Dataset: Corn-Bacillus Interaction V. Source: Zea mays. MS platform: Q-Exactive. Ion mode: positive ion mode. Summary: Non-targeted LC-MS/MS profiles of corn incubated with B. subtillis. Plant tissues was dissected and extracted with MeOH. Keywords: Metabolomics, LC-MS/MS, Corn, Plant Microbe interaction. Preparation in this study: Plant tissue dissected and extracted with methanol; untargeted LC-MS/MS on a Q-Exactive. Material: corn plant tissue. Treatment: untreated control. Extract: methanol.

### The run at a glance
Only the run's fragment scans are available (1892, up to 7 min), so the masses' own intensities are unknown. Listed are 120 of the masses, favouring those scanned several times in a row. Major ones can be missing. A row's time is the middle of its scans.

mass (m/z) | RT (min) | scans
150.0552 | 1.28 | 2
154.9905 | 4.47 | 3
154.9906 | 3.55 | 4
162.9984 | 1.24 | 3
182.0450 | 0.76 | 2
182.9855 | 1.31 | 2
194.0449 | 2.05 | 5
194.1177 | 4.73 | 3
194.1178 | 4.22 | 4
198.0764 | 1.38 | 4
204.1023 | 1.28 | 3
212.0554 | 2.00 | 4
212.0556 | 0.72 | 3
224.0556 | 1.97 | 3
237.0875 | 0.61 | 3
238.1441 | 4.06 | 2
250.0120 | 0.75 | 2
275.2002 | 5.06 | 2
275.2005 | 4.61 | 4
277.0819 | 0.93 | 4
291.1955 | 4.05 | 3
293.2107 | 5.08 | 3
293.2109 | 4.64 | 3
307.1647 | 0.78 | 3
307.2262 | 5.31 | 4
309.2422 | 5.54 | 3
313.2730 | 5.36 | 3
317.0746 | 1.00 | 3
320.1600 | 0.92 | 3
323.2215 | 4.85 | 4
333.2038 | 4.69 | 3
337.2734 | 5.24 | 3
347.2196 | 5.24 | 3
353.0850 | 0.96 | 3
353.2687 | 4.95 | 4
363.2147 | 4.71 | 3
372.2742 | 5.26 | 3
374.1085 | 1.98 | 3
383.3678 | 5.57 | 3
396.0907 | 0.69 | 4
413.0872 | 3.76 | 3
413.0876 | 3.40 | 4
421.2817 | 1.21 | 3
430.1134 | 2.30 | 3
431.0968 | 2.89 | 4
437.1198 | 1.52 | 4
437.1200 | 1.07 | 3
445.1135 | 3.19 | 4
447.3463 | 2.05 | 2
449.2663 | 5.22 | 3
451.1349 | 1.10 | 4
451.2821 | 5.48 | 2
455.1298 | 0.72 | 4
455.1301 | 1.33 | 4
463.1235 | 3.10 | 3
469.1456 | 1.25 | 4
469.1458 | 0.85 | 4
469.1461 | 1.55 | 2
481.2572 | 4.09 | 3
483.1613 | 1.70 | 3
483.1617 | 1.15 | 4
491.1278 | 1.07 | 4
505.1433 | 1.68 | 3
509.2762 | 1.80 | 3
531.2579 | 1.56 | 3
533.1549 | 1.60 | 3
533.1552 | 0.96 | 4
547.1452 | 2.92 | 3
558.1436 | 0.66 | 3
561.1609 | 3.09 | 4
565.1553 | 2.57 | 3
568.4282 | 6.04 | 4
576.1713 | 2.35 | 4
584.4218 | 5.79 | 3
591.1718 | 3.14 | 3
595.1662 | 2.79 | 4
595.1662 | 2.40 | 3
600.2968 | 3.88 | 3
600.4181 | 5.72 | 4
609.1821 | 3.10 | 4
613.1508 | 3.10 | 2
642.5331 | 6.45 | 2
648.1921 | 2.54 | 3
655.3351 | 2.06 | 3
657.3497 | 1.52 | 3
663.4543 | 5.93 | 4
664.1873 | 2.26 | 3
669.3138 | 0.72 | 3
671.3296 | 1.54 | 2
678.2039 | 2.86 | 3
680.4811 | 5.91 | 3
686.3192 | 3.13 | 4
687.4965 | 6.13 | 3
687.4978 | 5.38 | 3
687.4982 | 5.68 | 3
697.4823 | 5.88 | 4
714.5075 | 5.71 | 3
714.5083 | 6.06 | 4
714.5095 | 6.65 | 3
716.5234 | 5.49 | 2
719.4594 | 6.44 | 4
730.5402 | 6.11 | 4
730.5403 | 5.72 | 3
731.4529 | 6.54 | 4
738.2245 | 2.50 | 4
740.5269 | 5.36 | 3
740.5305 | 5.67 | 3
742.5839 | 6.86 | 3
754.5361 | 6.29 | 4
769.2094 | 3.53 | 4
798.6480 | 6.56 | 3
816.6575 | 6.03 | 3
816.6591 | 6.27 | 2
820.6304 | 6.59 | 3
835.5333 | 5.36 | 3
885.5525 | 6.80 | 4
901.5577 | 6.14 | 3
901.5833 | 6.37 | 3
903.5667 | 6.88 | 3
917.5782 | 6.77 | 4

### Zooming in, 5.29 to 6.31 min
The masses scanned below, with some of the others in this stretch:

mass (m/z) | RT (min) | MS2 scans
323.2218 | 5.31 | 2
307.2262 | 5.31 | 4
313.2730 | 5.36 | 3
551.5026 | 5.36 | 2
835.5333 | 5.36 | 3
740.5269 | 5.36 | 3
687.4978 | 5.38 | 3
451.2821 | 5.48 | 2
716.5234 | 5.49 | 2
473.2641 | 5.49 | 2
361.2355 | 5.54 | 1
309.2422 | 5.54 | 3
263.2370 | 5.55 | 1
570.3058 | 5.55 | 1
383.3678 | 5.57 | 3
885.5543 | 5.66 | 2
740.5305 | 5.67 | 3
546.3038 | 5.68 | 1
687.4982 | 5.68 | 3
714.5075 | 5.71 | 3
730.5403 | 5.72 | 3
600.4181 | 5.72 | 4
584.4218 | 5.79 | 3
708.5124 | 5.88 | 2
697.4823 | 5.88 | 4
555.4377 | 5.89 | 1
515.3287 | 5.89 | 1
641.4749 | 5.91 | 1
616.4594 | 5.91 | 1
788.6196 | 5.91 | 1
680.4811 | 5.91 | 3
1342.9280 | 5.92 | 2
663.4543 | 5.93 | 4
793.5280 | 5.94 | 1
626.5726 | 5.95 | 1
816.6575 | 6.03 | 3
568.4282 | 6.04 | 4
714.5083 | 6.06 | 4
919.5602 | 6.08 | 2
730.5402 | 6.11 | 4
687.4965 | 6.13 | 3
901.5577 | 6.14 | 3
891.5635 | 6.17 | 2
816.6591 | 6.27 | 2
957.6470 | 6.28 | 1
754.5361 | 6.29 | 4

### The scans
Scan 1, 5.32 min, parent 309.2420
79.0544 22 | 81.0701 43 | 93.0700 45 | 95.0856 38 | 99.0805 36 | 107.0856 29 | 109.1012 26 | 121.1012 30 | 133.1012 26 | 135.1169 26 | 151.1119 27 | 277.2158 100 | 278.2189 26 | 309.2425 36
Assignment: The ion is C19H33O3+.
Peak formulas, by exact mass:
  79.0544 C6H7+
  81.0701 C6H9+
  93.0700 C7H9+
  95.0856 C7H11+
  99.0805 C6H11O+
  107.0856 C8H11+
  109.1012 C8H13+
  121.1012 C9H13+
  133.1012 C10H13+
  135.1169 C10H15+
  151.1119 C10H15O+
  277.2158 C18H29O2+
  309.2425 C19H33O3+ precursor

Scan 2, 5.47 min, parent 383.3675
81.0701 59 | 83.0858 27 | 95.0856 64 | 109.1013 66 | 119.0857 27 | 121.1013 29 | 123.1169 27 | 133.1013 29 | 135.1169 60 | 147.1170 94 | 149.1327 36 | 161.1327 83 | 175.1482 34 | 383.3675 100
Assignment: The ion is C28H47+. Class: Steroids and steroid derivatives.
Chance of each structure:
  Campesterol, CC(C)C(C)CCC(C)C1CCC2C3CC=C4CC(O)CCC4(C)C3CCC12C as [M+H-H2O]+: 0.26
  6alpha-hydroxycampestanol, CC(C)C(C)CCC(C)C1CCC2C3CC(O)C4CC(O)CCC4(C)C3CCC12C as [M+H-2H2O]+: 0.04
  none of these: 0.70
Peak formulas, by exact mass:
  81.0701 C6H9+
  83.0858 C6H11+
  95.0856 C7H11+
  109.1013 C8H13+
  119.0857 C9H11+
  121.1013 C9H13+
  123.1169 C9H15+
  133.1013 C10H13+
  135.1169 C10H15+
  147.1170 C11H15+
  149.1327 C11H17+
  161.1327 C12H17+
  175.1482 C13H19+
  383.3675 C28H47+ precursor

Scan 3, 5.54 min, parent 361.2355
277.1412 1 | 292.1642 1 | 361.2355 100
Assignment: The ion is C20H34NaO4+.
Peak formulas, by exact mass:
  277.1412 C14H22NaO4+
  361.2355 C20H34NaO4+ precursor

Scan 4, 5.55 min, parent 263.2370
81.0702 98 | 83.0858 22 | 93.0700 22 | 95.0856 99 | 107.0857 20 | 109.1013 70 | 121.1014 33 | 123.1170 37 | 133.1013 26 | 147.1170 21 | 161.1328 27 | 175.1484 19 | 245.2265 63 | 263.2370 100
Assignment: The ion is C18H31O+. Class: Fatty Acyls. Possibly formed in the source.
Peak formulas, by exact mass:
  81.0702 C6H9+
  83.0858 C6H11+
  93.0700 C7H9+
  95.0856 C7H11+
  107.0857 C8H11+
  109.1013 C8H13+
  121.1014 C9H13+
  123.1170 C9H15+
  133.1013 C10H13+
  147.1170 C11H15+
  161.1328 C12H17+
  175.1484 C13H19+
  245.2265 C18H29+
  263.2370 C18H31O+ precursor

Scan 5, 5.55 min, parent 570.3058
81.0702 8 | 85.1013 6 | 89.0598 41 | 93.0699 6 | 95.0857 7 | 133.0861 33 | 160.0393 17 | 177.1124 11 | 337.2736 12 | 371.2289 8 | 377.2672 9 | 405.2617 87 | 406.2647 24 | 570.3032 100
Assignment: Low-mass fragments fit 133.0861 C6H13O3+, 95.0857 C7H11+, 93.0699 C7H9+, 89.0598 C4H9O2+, 85.1013 C6H13+, 81.0702 C6H9+. Possible markers: 133.0861 (polyethylene glycol unit), 89.0598 (polyethylene glycol unit). Formula: undetermined. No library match.

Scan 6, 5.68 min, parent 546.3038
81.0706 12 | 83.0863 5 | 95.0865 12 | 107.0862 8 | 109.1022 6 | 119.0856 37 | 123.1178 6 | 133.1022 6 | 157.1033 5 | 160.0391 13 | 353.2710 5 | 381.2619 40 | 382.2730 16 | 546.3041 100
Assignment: Best ion formula, uncertain: C28H45NNaO8+. Another ion of the same compound would help confirm this.
Peak formulas, by exact mass:
  81.0706 C6H9+
  83.0863 C6H11+
  95.0865 C7H11+
  107.0862 C8H11+
  109.1022 C8H13+
  119.0856 C9H11+
  123.1178 C9H15+
  133.1022 C10H13+
  160.0391 C9H6NO2+
  353.2710 C24H35NO+•
  381.2619 C20H38NaO5+
  546.3041 C28H45NNaO8+ precursor

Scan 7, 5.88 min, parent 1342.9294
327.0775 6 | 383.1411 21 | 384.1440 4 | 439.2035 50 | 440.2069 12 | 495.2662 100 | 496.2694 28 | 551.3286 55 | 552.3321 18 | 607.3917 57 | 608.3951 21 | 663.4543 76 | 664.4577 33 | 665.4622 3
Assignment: Best ion formula, uncertain: C84H130NO8P2+. Another ion of the same compound would help confirm this. Some main peaks are unassigned, so the spectrum may be mixed.

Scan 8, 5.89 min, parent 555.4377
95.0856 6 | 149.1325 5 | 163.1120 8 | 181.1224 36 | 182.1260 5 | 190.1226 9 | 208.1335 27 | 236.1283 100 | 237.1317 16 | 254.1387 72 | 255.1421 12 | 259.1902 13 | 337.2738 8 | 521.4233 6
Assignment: Low-mass fragments fit 163.1120 C11H15O+, 149.1325 C11H17+, 95.0856 C7H11+. Formula: undetermined. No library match.

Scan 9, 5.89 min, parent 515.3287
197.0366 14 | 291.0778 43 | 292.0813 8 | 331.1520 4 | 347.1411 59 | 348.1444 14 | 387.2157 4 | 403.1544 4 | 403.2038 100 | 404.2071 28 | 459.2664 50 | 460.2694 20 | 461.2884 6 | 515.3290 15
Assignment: Ion C31H48O4P+, likely [M+H]+ of C31H47O4P; structure open.
Chance of each structure for C31H47O4P [M+H]+:
  CC(=O)CP(=O)(Oc1ccc(C(C)(C)C)cc1C(C)(C)C)Oc1ccc(C(C)(C)C)cc1C(C)(C)C (in silico): 0.06
  CC(C)(C)c1cc2c(c(C(C)(C)C)c1)OP(=O)(O)Oc1c(cc(C(C)(C)C)cc1C(C)(C)C)CCC2: 0.06
  none of these: 0.88
Peak formulas, by exact mass:
  197.0366 C9H10O3P+
  291.0778 C15H16O4P+
  347.1411 C19H24O4P+
  403.2038 C23H32O4P+
  459.2664 C27H40O4P+
  515.3290 C31H48O4P+ precursor

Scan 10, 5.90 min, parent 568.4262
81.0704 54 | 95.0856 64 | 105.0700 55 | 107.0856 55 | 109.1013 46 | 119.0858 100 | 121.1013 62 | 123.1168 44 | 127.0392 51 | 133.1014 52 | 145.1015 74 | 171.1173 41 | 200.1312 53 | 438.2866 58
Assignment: Low-mass fragments fit 171.1173 C13H15+, 145.1015 C11H13+, 133.1014 C10H13+, 127.0392 C6H7O3+, 123.1168 C9H15+, 121.1013 C9H13+, 119.0858 C9H11+, 109.1013 C8H13+, 107.0856 C8H11+, 105.0700 C8H9+, 95.0856 C7H11+, 81.0704 C6H9+. Formula: undetermined. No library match.

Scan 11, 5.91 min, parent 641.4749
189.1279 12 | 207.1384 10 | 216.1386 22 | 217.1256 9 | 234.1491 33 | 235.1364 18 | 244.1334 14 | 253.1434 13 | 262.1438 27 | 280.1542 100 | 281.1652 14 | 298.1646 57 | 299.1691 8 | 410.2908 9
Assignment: Best ion formula, uncertain: C35H65N2O8+.
Peak formulas, by exact mass:
  189.1279 C13H17O+
  207.1384 C13H19O2+
  216.1386 C14H18NO+
  234.1491 C14H20NO2+
  235.1364 C17H17N+•
  244.1334 C15H18NO2+
  253.1434 C14H21O4+
  262.1438 C15H20NO3+
  280.1542 C15H22NO4+
  281.1652 C18H21N2O+
  298.1646 C15H24NO5+
  410.2908 C23H40NO5+

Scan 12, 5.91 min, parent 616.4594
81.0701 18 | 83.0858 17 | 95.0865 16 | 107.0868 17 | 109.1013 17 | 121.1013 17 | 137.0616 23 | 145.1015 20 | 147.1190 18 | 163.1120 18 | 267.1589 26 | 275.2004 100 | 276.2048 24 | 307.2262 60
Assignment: Low-mass fragments fit 163.1120 C11H15O+, 145.1015 C11H13+, 121.1013 C9H13+, 109.1013 C8H13+, 83.0858 C6H11+, 81.0701 C6H9+. Formula: undetermined. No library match.

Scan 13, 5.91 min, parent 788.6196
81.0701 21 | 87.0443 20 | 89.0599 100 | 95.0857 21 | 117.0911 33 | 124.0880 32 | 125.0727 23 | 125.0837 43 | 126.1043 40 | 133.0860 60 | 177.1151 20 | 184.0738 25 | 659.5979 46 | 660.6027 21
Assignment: Low-mass fragments fit 133.0860 C6H13O3+, 117.0911 C6H13O2+, 95.0857 C7H11+, 89.0599 C4H9O2+, 87.0443 C4H7O2+, 81.0701 C6H9+. Possible markers: 133.0860 (polyethylene glycol unit), 89.0599 (polyethylene glycol unit). Formula: undetermined. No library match.

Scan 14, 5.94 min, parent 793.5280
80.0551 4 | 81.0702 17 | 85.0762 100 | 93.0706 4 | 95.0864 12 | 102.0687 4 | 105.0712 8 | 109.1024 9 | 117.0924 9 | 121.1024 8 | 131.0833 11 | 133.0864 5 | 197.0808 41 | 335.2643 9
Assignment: Low-mass fragments fit 85.0762 C4H9N2+, 81.0702 C6H9+. Formula: undetermined. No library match.

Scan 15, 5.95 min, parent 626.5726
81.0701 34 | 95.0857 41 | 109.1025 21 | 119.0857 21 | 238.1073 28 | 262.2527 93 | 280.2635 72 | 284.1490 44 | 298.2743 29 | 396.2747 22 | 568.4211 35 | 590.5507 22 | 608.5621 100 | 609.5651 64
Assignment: Ion C38H76NO5+, likely [M+H]+ of C38H75NO5; structure open.
Peak formulas, by exact mass:
  81.0701 C6H9+
  95.0857 C7H11+
  119.0857 C9H11+
  262.2527 C18H32N+
  280.2635 C18H34NO+
  298.2743 C18H36NO2+
  590.5507 C38H72NO3+
  608.5621 C38H74NO4+

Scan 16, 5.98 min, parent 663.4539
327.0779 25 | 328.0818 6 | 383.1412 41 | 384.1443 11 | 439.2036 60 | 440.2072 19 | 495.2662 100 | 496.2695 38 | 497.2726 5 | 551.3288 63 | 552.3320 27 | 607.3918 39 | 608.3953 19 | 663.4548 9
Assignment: Putatively Tris(2,4-di-tert-butylphenyl)phosphate (C42H63O4P, [M+H]+): CC(C)(C)c1ccc(OP(=O)(Oc2ccc(C(C)(C)C)cc2C(C)(C)C)Oc2ccc(C(C)(C)C)cc2C(C)(C)C)c(C(C)(C)C)c1. Compound class: Organic acids and derivatives > Organic phosphoric acids and derivatives.
Peak formulas, by exact mass:
  327.0779 C18H16O4P+
  383.1412 C22H24O4P+
  439.2036 C26H32O4P+
  495.2662 C30H40O4P+
  551.3288 C34H48O4P+
  607.3918 C38H56O4P+
  663.4548 C42H64O4P+ precursor

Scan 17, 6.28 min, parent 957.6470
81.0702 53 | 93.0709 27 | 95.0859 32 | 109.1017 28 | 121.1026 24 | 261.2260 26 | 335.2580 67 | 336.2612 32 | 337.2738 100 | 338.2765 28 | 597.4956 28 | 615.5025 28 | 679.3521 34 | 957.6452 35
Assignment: Low-mass fragments fit 109.1017 C8H13+, 95.0859 C7H11+, 81.0702 C6H9+. Formula: undetermined. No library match.

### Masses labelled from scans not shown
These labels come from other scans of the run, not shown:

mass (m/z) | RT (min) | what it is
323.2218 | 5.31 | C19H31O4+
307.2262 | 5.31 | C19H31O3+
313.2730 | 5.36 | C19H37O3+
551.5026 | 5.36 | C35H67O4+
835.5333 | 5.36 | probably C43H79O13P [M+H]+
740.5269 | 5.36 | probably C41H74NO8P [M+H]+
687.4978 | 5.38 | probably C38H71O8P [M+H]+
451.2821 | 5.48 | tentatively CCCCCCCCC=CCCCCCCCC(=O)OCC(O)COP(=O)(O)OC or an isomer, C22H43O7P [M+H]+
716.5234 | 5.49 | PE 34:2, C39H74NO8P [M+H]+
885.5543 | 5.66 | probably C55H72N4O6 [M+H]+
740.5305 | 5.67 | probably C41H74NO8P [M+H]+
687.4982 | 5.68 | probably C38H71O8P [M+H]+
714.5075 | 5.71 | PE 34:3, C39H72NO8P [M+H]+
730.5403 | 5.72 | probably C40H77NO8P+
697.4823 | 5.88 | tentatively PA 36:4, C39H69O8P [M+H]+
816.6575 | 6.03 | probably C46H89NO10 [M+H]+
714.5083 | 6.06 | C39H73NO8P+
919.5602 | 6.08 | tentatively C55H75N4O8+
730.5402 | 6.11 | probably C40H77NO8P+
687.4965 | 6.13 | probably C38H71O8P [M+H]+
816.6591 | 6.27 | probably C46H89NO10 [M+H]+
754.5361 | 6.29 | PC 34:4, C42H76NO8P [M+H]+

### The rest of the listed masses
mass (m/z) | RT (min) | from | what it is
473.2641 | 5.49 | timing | probably [M+Na]+ of the molecule that gives 451.2821 (tentatively CCCCCCCCC=CCCCCCCCC(=O)OCC(O)COP(=O)(O)OC or an isomer)
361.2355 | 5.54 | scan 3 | C20H34NaO4+
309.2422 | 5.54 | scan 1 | C19H33O3+
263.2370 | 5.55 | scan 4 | C18H31O+
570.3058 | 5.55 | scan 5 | not assigned
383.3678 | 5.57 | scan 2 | C28H47+
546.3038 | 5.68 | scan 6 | tentatively C28H45NNaO8+
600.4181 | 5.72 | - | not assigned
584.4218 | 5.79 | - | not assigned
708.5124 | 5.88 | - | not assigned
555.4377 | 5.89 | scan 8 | not assigned
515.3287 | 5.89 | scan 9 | probably C31H47O4P [M+H]+
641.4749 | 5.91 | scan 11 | tentatively C35H65N2O8+
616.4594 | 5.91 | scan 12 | not assigned
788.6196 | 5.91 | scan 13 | not assigned
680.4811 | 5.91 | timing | probably [M+NH4]+ of the molecule that gives 663.4543 (putatively Tris(2,4-di-tert-butylphenyl)phosphate), usually a lab contaminant
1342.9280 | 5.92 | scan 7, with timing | probably [2M+NH4]+ of the molecule that gives 663.4543 (putatively Tris(2,4-di-tert-butylphenyl)phosphate), usually a lab contaminant
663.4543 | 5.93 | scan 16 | putatively Tris(2,4-di-tert-butylphenyl)phosphate, C42H63O4P [M+H]+, usually a lab contaminant
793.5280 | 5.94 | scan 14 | not assigned
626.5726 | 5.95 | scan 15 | probably C38H75NO5 [M+H]+
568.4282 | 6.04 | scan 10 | not assigned
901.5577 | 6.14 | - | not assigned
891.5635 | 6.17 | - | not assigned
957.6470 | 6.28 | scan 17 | not assigned

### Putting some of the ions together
- At 5.48 min, 2 masses probably come from one molecule, tentatively CCCCCCCCC=CCCCCCCCC(=O)OCC(O)COP(=O)(O)OC or an isomer (C22H43O7P): 451.2821 [M+H]+ and 473.2641 [M+Na]+.
- At 5.93 min, 3 masses probably come from one molecule, putatively Tris(2,4-di-tert-butylphenyl)phosphate (C42H63O4P), usually a lab contaminant: 663.4543 [M+H]+, 680.4811 [M+NH4]+ and 1342.9280 [2M+NH4]+.